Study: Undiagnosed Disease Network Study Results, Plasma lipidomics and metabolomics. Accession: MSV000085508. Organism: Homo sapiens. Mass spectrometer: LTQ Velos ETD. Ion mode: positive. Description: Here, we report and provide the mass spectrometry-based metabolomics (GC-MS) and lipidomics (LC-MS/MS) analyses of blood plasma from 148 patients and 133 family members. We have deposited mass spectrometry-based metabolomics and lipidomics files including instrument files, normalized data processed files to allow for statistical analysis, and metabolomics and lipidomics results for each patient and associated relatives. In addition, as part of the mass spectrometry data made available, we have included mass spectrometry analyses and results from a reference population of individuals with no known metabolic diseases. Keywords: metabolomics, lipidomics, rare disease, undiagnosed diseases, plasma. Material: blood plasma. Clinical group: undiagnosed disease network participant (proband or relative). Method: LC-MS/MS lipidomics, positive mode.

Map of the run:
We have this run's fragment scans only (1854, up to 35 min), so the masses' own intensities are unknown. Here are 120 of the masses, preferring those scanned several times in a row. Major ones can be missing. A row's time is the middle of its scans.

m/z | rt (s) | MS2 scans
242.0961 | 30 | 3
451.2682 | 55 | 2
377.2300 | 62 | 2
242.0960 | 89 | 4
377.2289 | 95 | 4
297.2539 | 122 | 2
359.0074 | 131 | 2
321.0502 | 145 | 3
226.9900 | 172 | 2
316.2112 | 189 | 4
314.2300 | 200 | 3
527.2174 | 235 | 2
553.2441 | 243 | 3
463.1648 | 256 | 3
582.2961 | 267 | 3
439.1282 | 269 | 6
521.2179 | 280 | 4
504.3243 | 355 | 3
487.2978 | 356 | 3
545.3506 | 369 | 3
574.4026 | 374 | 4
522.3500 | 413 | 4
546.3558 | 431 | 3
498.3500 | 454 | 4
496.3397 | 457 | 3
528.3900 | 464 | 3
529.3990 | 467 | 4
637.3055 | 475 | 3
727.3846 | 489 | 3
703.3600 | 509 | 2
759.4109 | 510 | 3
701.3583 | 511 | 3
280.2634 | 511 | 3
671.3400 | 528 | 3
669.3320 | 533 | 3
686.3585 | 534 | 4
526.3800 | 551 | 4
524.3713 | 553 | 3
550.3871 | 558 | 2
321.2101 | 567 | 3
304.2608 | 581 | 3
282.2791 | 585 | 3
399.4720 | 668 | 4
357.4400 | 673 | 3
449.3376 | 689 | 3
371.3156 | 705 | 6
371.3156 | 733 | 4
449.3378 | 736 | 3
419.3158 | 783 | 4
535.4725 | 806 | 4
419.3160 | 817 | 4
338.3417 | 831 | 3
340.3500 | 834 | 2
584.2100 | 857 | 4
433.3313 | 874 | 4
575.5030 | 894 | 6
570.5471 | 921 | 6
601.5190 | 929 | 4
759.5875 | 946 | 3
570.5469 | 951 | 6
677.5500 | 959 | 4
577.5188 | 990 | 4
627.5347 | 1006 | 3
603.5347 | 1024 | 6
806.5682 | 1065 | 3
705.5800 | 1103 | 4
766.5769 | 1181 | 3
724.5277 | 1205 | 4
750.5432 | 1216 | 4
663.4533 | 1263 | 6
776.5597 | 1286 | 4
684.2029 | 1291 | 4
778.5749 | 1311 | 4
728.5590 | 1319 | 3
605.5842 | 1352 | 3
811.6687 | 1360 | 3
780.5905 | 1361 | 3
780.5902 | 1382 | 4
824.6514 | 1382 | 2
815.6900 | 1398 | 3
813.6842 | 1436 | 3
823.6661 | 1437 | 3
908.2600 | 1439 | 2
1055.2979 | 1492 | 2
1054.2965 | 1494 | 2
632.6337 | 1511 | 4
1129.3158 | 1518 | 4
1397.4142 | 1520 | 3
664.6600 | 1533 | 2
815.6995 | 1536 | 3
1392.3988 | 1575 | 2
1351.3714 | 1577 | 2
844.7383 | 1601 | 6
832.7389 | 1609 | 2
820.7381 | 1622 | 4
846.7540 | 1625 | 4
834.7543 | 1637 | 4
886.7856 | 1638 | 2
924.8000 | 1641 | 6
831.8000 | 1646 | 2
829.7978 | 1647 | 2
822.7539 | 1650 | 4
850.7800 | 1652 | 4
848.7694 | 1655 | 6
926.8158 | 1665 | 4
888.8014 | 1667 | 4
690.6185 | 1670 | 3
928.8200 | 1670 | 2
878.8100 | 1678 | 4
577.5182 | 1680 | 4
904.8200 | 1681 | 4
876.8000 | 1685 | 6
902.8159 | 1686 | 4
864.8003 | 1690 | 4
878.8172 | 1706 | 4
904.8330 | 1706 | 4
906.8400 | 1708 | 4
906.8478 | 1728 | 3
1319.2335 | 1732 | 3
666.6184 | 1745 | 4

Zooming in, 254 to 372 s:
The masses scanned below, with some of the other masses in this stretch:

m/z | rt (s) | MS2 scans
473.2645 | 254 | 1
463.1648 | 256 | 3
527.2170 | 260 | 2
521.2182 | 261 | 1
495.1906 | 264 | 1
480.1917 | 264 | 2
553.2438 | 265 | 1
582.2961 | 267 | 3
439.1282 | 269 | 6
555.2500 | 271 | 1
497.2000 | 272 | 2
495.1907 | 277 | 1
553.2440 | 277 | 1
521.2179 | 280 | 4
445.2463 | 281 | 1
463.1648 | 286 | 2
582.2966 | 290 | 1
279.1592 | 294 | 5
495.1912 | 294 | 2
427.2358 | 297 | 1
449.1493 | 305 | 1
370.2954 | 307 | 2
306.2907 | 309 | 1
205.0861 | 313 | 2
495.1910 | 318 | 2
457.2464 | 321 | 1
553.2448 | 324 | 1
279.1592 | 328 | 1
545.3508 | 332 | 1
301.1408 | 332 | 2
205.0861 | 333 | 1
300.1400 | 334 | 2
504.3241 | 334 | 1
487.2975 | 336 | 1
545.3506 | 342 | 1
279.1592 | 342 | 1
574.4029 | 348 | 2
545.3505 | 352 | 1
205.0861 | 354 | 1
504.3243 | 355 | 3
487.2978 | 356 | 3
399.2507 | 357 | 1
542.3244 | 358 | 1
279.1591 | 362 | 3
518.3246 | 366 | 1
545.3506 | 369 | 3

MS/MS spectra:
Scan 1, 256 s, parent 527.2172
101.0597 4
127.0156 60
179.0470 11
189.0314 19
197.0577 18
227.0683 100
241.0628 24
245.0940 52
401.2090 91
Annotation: C22H41O10P2+; most likely C22H40O10P2 as [M+H]+. No structure assigned. Estimated probability 0.81.
Possible structures for C22H40O10P2 [M+H]+ (probability):
COP(=O)(OC)OCC(CO)(CO)COP(=O)(OC)Oc1ccc(C(C)(C)C)cc1C(C)(C)C (in silico): 14%
something else: 86%
Annotated peaks:
401.2090 C20H34O6P+
245.0940 C11H18O4P+
241.0628 C11H14O4P+
227.0683 C7H16O6P+
197.0577 C6H14O5P+
189.0314 C7H10O4P+
179.0470 C6H12O4P+
127.0156 C2H8O4P+
101.0597 C5H9O2+

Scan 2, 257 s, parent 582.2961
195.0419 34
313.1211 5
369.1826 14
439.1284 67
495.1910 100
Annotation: Ranked ion formulas (unconfirmed): C26H50NO9P2+ 0.22.

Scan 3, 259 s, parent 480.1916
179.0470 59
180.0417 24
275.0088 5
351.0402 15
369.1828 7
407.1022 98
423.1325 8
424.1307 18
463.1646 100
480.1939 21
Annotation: Neutral losses: NH3 to 463.1646, C4H8 to 424.1307.

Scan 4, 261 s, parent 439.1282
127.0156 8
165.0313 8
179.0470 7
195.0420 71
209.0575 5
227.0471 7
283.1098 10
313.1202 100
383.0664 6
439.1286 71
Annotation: Ranked ion formulas (unconfirmed): C17H29O9P2+ 0.54. Top candidate: [M+H]+ of C17H28O9P2. If C17H29O9P2+: fragment formulas: 383.0664 C13H21O9P2+, 313.1202 C15H22O5P+, 283.1098 C14H20O4P+, 227.0471 C10H12O4P+, 209.0575 C7H14O5P+, 195.0420 C6H12O5P+, 179.0470 C6H12O4P+, 165.0313 C5H10O4P+, 127.0156 C2H8O4P+.

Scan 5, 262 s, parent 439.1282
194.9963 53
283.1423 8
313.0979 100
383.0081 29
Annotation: Ranked ion formulas (unconfirmed): C18H23N4O7S+ 0.30.

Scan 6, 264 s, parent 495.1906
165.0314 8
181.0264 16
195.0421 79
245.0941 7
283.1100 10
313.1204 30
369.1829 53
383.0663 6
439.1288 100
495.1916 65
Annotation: Neutral losses: C4H8 to 439.1288. Ranked ion formulas (unconfirmed): C21H37O9P2+ 0.78. Top candidate: [M+H]+ of C21H36O9P2. If C21H37O9P2+: peaks explained: 439.1288 C17H29O9P2+, 383.0663 C13H21O9P2+, 369.1829 C19H30O5P+, 313.1204 C15H22O5P+, 283.1100 C14H20O4P+, 245.0941 C11H18O4P+, 195.0421 C6H12O5P+, 181.0264 C5H10O5P+, 165.0314 C5H10O4P+.

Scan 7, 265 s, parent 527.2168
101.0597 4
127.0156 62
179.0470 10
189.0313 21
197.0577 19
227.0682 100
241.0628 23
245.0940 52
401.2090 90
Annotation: C22H41O10P2+; most likely C22H40O10P2 as [M+H]+. No structure assigned. Estimated probability 0.81.
Possible structures for C22H40O10P2 [M+H]+ (probability):
COP(=O)(OC)OCC(CO)(CO)COP(=O)(OC)Oc1ccc(C(C)(C)C)cc1C(C)(C)C (in silico): 14%
something else: 86%
Annotated peaks:
401.2090 C20H34O6P+
245.0940 C11H18O4P+
241.0628 C11H14O4P+
227.0682 C7H16O6P+
197.0577 C6H14O5P+
189.0313 C7H10O4P+
179.0470 C6H12O4P+
127.0156 C2H8O4P+
101.0597 C5H9O2+

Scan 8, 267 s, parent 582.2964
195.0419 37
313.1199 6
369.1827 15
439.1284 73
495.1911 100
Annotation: Ranked ion formulas (unconfirmed): C26H50NO9P2+ 0.12.

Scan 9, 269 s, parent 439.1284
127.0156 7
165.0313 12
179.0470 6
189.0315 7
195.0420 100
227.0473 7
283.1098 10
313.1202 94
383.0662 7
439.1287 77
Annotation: Ranked ion formulas (unconfirmed): C17H29O9P2+ 0.43.

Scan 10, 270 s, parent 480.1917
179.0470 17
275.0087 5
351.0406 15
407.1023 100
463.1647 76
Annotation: Neutral losses: NH3 to 463.1647.

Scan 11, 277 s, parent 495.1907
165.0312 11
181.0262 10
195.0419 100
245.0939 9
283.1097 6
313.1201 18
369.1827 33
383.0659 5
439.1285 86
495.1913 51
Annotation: Neutral losses: C4H8 to 439.1285. Ranked ion formulas (unconfirmed): C21H37O9P2+ 0.84. Top candidate: [M+H]+ of C21H36O9P2. If C21H37O9P2+: assigned product ions: 439.1285 C17H29O9P2+, 383.0659 C13H21O9P2+, 369.1827 C19H30O5P+, 313.1201 C15H22O5P+, 283.1097 C14H20O4P+, 245.0939 C11H18O4P+, 195.0419 C6H12O5P+, 181.0262 C5H10O5P+, 165.0312 C5H10O4P+.

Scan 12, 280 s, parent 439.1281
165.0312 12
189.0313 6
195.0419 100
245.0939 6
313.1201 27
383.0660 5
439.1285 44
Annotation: Ranked ion formulas (unconfirmed): C17H29O9P2+ 0.54; C22H25NaO6P+ 0.30. Top candidate: [M+H]+ of C17H28O9P2. If C17H29O9P2+: assigned ions: 383.0660 C13H21O9P2+, 313.1201 C15H22O5P+, 245.0939 C11H18O4P+, 195.0419 C6H12O5P+, 189.0313 C7H10O4P+, 165.0312 C5H10O4P+.

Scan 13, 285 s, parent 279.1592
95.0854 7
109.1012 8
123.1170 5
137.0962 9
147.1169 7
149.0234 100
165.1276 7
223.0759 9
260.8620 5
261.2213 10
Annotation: C16H23O4+; most likely C16H22O4 as [M+H]+. No structure assigned. Estimated probability 0.90. Class: Benzene and substituted derivatives.
Annotated peaks:
165.1276 C11H17O+
149.0234 C8H5O3+
147.1169 C11H15+
137.0962 C9H13O+
123.1170 C9H15+
109.1012 C8H13+
95.0854 C7H11+

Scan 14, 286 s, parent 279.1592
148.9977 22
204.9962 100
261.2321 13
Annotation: The ion is C16H23O4+. This scan alone may not settle the call. Some main peaks are unassigned, so the spectrum may be mixed.

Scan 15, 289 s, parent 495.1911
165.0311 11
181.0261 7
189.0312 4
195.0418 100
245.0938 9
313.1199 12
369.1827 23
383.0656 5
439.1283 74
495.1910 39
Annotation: Neutral losses: C4H8 to 439.1283. Ranked ion formulas (unconfirmed): C21H37O9P2+ 0.79. Top candidate: [M+H]+ of C21H36O9P2. If C21H37O9P2+: fragments: 439.1283 C17H29O9P2+, 383.0656 C13H21O9P2+, 369.1827 C19H30O5P+, 313.1199 C15H22O5P+, 245.0938 C11H18O4P+, 195.0418 C6H12O5P+, 189.0312 C7H10O4P+, 181.0261 C5H10O5P+, 165.0311 C5H10O4P+.

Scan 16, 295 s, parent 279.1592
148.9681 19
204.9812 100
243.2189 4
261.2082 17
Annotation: The ion is C16H23O4+. This scan alone may not settle the call. Some main peaks are unassigned, so the spectrum may be mixed.

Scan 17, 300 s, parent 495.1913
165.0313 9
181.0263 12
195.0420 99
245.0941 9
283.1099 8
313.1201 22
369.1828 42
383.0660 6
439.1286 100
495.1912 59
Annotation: Neutral losses: C4H8 to 439.1286. Ranked ion formulas (unconfirmed): C21H37O9P2+ 0.64. Top candidate: [M+H]+ of C21H36O9P2. If C21H37O9P2+: peaks explained: 439.1286 C17H29O9P2+, 383.0660 C13H21O9P2+, 369.1828 C19H30O5P+, 313.1201 C15H22O5P+, 283.1099 C14H20O4P+, 245.0941 C11H18O4P+, 195.0420 C6H12O5P+, 181.0263 C5H10O5P+, 165.0313 C5H10O4P+.

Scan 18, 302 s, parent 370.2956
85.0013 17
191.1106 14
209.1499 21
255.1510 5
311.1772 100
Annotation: Ion formula probably C21H40NO4+. This scan alone may not settle the call. Some main peaks are unassigned, so the spectrum may be mixed.

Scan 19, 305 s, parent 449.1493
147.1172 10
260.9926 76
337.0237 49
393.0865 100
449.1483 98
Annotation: Neutral losses: C4H8 to 393.0865. By mass alone: 147.1172 C11H15+.

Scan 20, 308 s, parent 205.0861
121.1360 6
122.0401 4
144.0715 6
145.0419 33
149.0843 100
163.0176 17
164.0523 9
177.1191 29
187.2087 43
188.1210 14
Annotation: Ion formula probably C12H13O3+. This scan alone may not settle the call. Some main peaks are unassigned, so the spectrum may be mixed.

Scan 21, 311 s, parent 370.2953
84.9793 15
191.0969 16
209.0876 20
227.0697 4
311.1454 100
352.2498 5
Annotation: The ion is C21H40NO4+. This scan alone may not settle the call. Some main peaks are unassigned, so the spectrum may be mixed.

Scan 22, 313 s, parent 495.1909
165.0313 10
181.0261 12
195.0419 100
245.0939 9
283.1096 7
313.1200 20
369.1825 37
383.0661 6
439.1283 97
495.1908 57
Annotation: Neutral losses: C4H8 to 439.1283. Ranked ion formulas (unconfirmed): C21H37O9P2+ 0.83. Top candidate: [M+H]+ of C21H36O9P2. If C21H37O9P2+: assigned ions: 439.1283 C17H29O9P2+, 383.0661 C13H21O9P2+, 369.1825 C19H30O5P+, 313.1200 C15H22O5P+, 283.1096 C14H20O4P+, 245.0939 C11H18O4P+, 195.0419 C6H12O5P+, 181.0261 C5H10O5P+, 165.0313 C5H10O4P+.

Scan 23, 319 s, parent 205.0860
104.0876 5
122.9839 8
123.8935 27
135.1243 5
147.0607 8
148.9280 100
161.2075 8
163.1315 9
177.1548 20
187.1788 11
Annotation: Ion formula probably C12H13O3+. This scan alone may not settle the call. Some main peaks are unassigned, so the spectrum may be mixed.

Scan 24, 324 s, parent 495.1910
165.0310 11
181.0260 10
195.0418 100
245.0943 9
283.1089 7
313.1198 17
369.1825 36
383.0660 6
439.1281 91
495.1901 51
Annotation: Neutral losses: C4H8 to 439.1281. Ranked ion formulas (unconfirmed): C21H37O9P2+ 0.83. Top candidate: [M+H]+ of C21H36O9P2. If C21H37O9P2+: fragments: 439.1281 C17H29O9P2+, 383.0660 C13H21O9P2+, 369.1825 C19H30O5P+, 313.1198 C15H22O5P+, 283.1089 C14H20O4P+, 245.0943 C11H18O4P+, 195.0418 C6H12O5P+, 181.0260 C5H10O5P+, 165.0310 C5H10O4P+.

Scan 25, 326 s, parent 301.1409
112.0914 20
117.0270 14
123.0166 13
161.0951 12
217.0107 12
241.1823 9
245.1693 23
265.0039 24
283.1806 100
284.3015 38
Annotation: The ion is C16H22NaO4+. Another ion of the same compound would help confirm this. Some main peaks are unassigned, so the spectrum may be mixed.

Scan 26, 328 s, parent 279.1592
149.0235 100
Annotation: [M+H]+ of C16H22O4; a weak lead is Dibutyl phthalate, CCCCOC(=O)c1ccccc1C(=O)OCCCC or something close to it. Estimated probability 0.51.
Annotated peaks:
149.0235 C8H5O3+

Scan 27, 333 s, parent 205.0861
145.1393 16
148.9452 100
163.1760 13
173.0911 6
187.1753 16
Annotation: Ion formula probably C12H13O3+. This scan alone may not settle the call. Some main peaks are unassigned, so the spectrum may be mixed.

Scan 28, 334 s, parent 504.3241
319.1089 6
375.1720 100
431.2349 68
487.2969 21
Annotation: Ion formula probably C29H47NO4P+. Estimated probability 0.59.
Possible structures for C29H43O4P [M+NH4]+ (probability):
CC(C)(C)c1cc2c(c(C(C)(C)C)c1)OP(=O)(O)Oc1c(cc(C(C)(C)C)cc1C(C)(C)C)C2: 47%
something else: 53%
Annotated peaks:
487.2969 C29H44O4P+ loss of NH3
431.2349 C25H36O4P+ loss of C4H11N
375.1720 C21H28O4P+
319.1089 C17H20O4P+

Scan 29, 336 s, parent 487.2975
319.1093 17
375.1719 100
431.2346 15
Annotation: Tentatively CC(C)(C)c1cc2c(c(C(C)(C)C)c1)OP(=O)(O)Oc1c(cc(C(C)(C)C)cc1C(C)(C)C)C2 (C29H43O4P, [M+H]+). Estimated probability 0.52.
Possible structures for C29H43O4P [M+H]+ (probability):
CC(C)(C)c1cc2c(c(C(C)(C)C)c1)OP(=O)(O)Oc1c(cc(C(C)(C)C)cc1C(C)(C)C)C2: 52%
something else: 48%
Annotated peaks:
431.2346 C25H36O4P+ loss of C4H8
375.1719 C21H28O4P+
319.1093 C17H20O4P+

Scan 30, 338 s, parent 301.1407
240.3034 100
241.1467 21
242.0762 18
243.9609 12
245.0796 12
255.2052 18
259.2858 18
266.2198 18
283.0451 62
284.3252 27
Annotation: Ion formula probably C16H22NaO4+. Some main peaks are unassigned, so the spectrum may be mixed.

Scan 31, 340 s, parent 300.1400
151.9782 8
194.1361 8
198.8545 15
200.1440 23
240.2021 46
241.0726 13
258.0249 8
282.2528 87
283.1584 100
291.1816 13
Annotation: Unassigned.

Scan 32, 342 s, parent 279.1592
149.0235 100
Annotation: [M+H]+ of C16H22O4; a weak lead is Dibutyl phthalate, CCCCOC(=O)c1ccccc1C(=O)OCCCC or something close to it. Estimated probability 0.52.
Annotated peaks:
149.0235 C8H5O3+

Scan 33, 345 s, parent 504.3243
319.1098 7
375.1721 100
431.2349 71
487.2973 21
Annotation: Ion formula probably C29H47NO4P+. Estimated probability 0.59.
Possible structures for C29H43O4P [M+NH4]+ (probability):
CC(C)(C)c1cc2c(c(C(C)(C)C)c1)OP(=O)(O)Oc1c(cc(C(C)(C)C)cc1C(C)(C)C)C2: 47%
something else: 53%
Annotated peaks:
487.2973 C29H44O4P+ loss of NH3
431.2349 C25H36O4P+ loss of C4H11N
375.1721 C21H28O4P+
319.1098 C17H20O4P+

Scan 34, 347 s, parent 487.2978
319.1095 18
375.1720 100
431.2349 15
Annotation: Tentatively CC(C)(C)c1cc2c(c(C(C)(C)C)c1)OP(=O)(O)Oc1c(cc(C(C)(C)C)cc1C(C)(C)C)C2 (C29H43O4P, [M+H]+). Estimated probability 0.53. Class: Organic phosphoric acids and derivatives.
Possible structures for C29H43O4P [M+H]+ (probability):
CC(C)(C)c1cc2c(c(C(C)(C)C)c1)OP(=O)(O)Oc1c(cc(C(C)(C)C)cc1C(C)(C)C)C2: 53%
CC(C)(C)c1ccc2c(C(C)(C)C)c1Cc1c(C(C)(C)C)ccc(c1C(C)(C)C)OP(=O)(O)O2: 4%
COP1(=O)Oc2c(cc(C(C)(C)C)cc2C(C)(C)C)-c2cc(C(C)(C)C)cc(C(C)(C)C)c2O1: 4%
CC(C)(C)c1cc2c(c(C(C)(C)C)c1)Cc1c(cc(C(C)(C)C)cc1C(C)(C)C)OP(=O)(O)O2: 4%
something else: 35%
Annotated peaks:
431.2349 C25H36O4P+ loss of C4H8
375.1720 C21H28O4P+
319.1095 C17H20O4P+

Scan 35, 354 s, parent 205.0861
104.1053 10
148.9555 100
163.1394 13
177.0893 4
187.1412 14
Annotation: Ion formula probably C12H13O3+. This scan alone may not settle the call. Some main peaks are unassigned, so the spectrum may be mixed.

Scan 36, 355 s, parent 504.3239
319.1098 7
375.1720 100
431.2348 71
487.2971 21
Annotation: Elutes with scan 34, and the two masses fit one molecule, C29H43O4P, as [M+H]+ there and [M+NH4]+ here. That would make the ion C29H47NO4P+.
Possible structures for C29H43O4P [M+NH4]+ (probability):
CC(C)(C)c1cc2c(c(C(C)(C)C)c1)OP(=O)(O)Oc1c(cc(C(C)(C)C)cc1C(C)(C)C)C2: 47%
something else: 53%
Annotated peaks:
487.2971 C29H44O4P+ loss of NH3
431.2348 C25H36O4P+ loss of C4H11N
375.1720 C21H28O4P+
319.1098 C17H20O4P+

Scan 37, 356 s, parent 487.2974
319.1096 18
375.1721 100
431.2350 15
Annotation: Tentatively CC(C)(C)c1cc2c(c(C(C)(C)C)c1)OP(=O)(O)Oc1c(cc(C(C)(C)C)cc1C(C)(C)C)C2 (C29H43O4P, [M+H]+). Estimated probability 0.54.
Possible structures for C29H43O4P [M+H]+ (probability):
CC(C)(C)c1cc2c(c(C(C)(C)C)c1)OP(=O)(O)Oc1c(cc(C(C)(C)C)cc1C(C)(C)C)C2: 54%
CC(C)(C)c1ccc2c(C(C)(C)C)c1Cc1c(C(C)(C)C)ccc(c1C(C)(C)C)OP(=O)(O)O2: 4%
COP1(=O)Oc2c(cc(C(C)(C)C)cc2C(C)(C)C)-c2cc(C(C)(C)C)cc(C(C)(C)C)c2O1: 4%
CC(C)(C)c1cc2c(c(C(C)(C)C)c1)Cc1c(cc(C(C)(C)C)cc1C(C)(C)C)OP(=O)(O)O2: 4%
something else: 34%
Annotated peaks:
431.2350 C25H36O4P+ loss of C4H8
375.1721 C21H28O4P+
319.1096 C17H20O4P+

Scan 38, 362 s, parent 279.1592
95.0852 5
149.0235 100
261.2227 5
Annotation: [M+H]+ of C16H22O4; a weak lead is Dibutyl phthalate, CCCCOC(=O)c1ccccc1C(=O)OCCCC or something close to it. Estimated probability 0.51.
Annotated peaks:
149.0235 C8H5O3+
95.0852 C7H11+

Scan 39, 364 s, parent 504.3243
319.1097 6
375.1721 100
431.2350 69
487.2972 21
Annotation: This mass peaks at the same time as that of scan 34, and together they fit one molecule, C29H43O4P, as [M+H]+ there and [M+NH4]+ here. The ion is then C29H47NO4P+.
Possible structures for C29H43O4P [M+NH4]+ (probability):
CC(C)(C)c1cc2c(c(C(C)(C)C)c1)OP(=O)(O)Oc1c(cc(C(C)(C)C)cc1C(C)(C)C)C2: 47%
something else: 53%
Annotated peaks:
487.2972 C29H44O4P+ loss of NH3
431.2350 C25H36O4P+ loss of C4H11N
375.1721 C21H28O4P+
319.1097 C17H20O4P+

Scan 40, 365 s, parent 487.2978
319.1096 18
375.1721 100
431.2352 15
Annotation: Tentatively CC(C)(C)c1cc2c(c(C(C)(C)C)c1)OP(=O)(O)Oc1c(cc(C(C)(C)C)cc1C(C)(C)C)C2 (C29H43O4P, [M+H]+). Estimated probability 0.54.
Possible structures for C29H43O4P [M+H]+ (probability):
CC(C)(C)c1cc2c(c(C(C)(C)C)c1)OP(=O)(O)Oc1c(cc(C(C)(C)C)cc1C(C)(C)C)C2: 54%
CC(C)(C)c1ccc2c(C(C)(C)C)c1Cc1c(C(C)(C)C)ccc(c1C(C)(C)C)OP(=O)(O)O2: 4%
COP1(=O)Oc2c(cc(C(C)(C)C)cc2C(C)(C)C)-c2cc(C(C)(C)C)cc(C(C)(C)C)c2O1: 4%
CC(C)(C)c1cc2c(c(C(C)(C)C)c1)Cc1c(cc(C(C)(C)C)cc1C(C)(C)C)OP(=O)(O)O2: 4%
something else: 34%
Annotated peaks:
431.2352 C25H36O4P+ loss of C4H8
375.1721 C21H28O4P+
319.1096 C17H20O4P+

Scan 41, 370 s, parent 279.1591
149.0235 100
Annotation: [M+H]+ of C16H22O4; a weak lead is Dibutyl phthalate, CCCCOC(=O)c1ccccc1C(=O)OCCCC or something close to it. Estimated probability 0.52.
Annotated peaks:
149.0235 C8H5O3+

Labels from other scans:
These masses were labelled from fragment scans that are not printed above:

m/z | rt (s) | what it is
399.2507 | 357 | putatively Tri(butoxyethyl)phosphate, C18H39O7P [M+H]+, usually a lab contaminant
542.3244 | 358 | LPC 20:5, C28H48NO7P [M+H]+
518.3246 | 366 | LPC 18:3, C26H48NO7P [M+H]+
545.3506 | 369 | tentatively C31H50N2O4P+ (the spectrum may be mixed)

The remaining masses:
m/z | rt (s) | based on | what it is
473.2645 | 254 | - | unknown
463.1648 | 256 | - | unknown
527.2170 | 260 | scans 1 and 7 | probably C22H40O10P2 [M+H]+
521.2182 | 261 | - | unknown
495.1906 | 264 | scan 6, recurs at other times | unknown (perhaps background, or a peak's tail)
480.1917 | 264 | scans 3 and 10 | unknown
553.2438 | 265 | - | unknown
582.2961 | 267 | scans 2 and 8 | unknown
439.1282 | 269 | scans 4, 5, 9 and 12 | unknown
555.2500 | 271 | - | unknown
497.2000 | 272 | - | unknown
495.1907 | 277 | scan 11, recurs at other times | unknown (perhaps background, or a peak's tail)
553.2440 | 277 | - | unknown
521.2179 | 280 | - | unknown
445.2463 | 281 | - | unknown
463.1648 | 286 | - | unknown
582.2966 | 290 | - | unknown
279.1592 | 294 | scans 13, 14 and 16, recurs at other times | probably C16H22O4 [M+H]+ (perhaps background, or a peak's tail)
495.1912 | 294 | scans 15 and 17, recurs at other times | unknown (perhaps background, or a peak's tail)
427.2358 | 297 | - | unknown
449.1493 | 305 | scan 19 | unknown
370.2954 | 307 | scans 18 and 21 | tentatively C21H40NO4+ (the spectrum may be mixed)
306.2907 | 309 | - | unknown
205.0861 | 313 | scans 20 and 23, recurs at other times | tentatively C12H13O3+ (the spectrum may be mixed) (perhaps background, or a peak's tail)
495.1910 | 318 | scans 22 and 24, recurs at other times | unknown (perhaps background, or a peak's tail)
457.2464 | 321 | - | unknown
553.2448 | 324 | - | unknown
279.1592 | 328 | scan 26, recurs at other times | tentatively Dibutyl phthalate or an isomer, C16H22O4 [M+H]+, usually a lab contaminant (perhaps background, or a peak's tail)
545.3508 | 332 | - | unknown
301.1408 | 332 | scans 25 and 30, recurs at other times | probably C16H22NaO4+ (the spectrum may be mixed) (perhaps background, or a peak's tail)
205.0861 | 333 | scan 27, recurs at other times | tentatively C12H13O3+ (the spectrum may be mixed) (perhaps background, or a peak's tail)
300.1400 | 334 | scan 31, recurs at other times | unknown (perhaps background, or a peak's tail)
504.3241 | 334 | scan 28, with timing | probably [M+NH4]+ of the molecule that gives 487.2975 (C29H43O4P), usually a lab contaminant
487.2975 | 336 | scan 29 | tentatively CC(C)(C)c1cc2c(c(C(C)(C)C)c1)OP(=O)(O)Oc1c(cc(C(C)(C)C)cc1C(C)(C)C)C2, C29H43O4P [M+H]+, usually a lab contaminant
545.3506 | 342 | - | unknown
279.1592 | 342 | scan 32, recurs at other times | tentatively Dibutyl phthalate or an isomer, C16H22O4 [M+H]+, usually a lab contaminant (perhaps background, or a peak's tail)
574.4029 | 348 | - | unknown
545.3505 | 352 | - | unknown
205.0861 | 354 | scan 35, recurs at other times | tentatively C12H13O3+ (the spectrum may be mixed) (perhaps background, or a peak's tail)
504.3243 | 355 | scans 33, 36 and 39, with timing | probably [M+NH4]+ of the molecule that gives 487.2978 (C29H43O4P), usually a lab contaminant
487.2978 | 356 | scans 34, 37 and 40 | tentatively CC(C)(C)c1cc2c(c(C(C)(C)C)c1)OP(=O)(O)Oc1c(cc(C(C)(C)C)cc1C(C)(C)C)C2, C29H43O4P [M+H]+, usually a lab contaminant
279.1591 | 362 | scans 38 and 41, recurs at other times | tentatively Dibutyl phthalate or an isomer, C16H22O4 [M+H]+, usually a lab contaminant (perhaps background, or a peak's tail)

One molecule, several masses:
- At 336 s, 2 masses probably come from one molecule, tentatively CC(C)(C)c1cc2c(c(C(C)(C)C)c1)OP(=O)(O)Oc1c(cc(C(C)(C)C)cc1C(C)(C)C)C2 (C29H43O4P), usually a lab contaminant: 487.2975 [M+H]+ and 504.3241 [M+NH4]+.
- At 356 s, 2 masses probably come from one molecule, tentatively CC(C)(C)c1cc2c(c(C(C)(C)C)c1)OP(=O)(O)Oc1c(cc(C(C)(C)C)cc1C(C)(C)C)C2 (C29H43O4P), usually a lab contaminant: 487.2978 [M+H]+ and 504.3243 [M+NH4]+.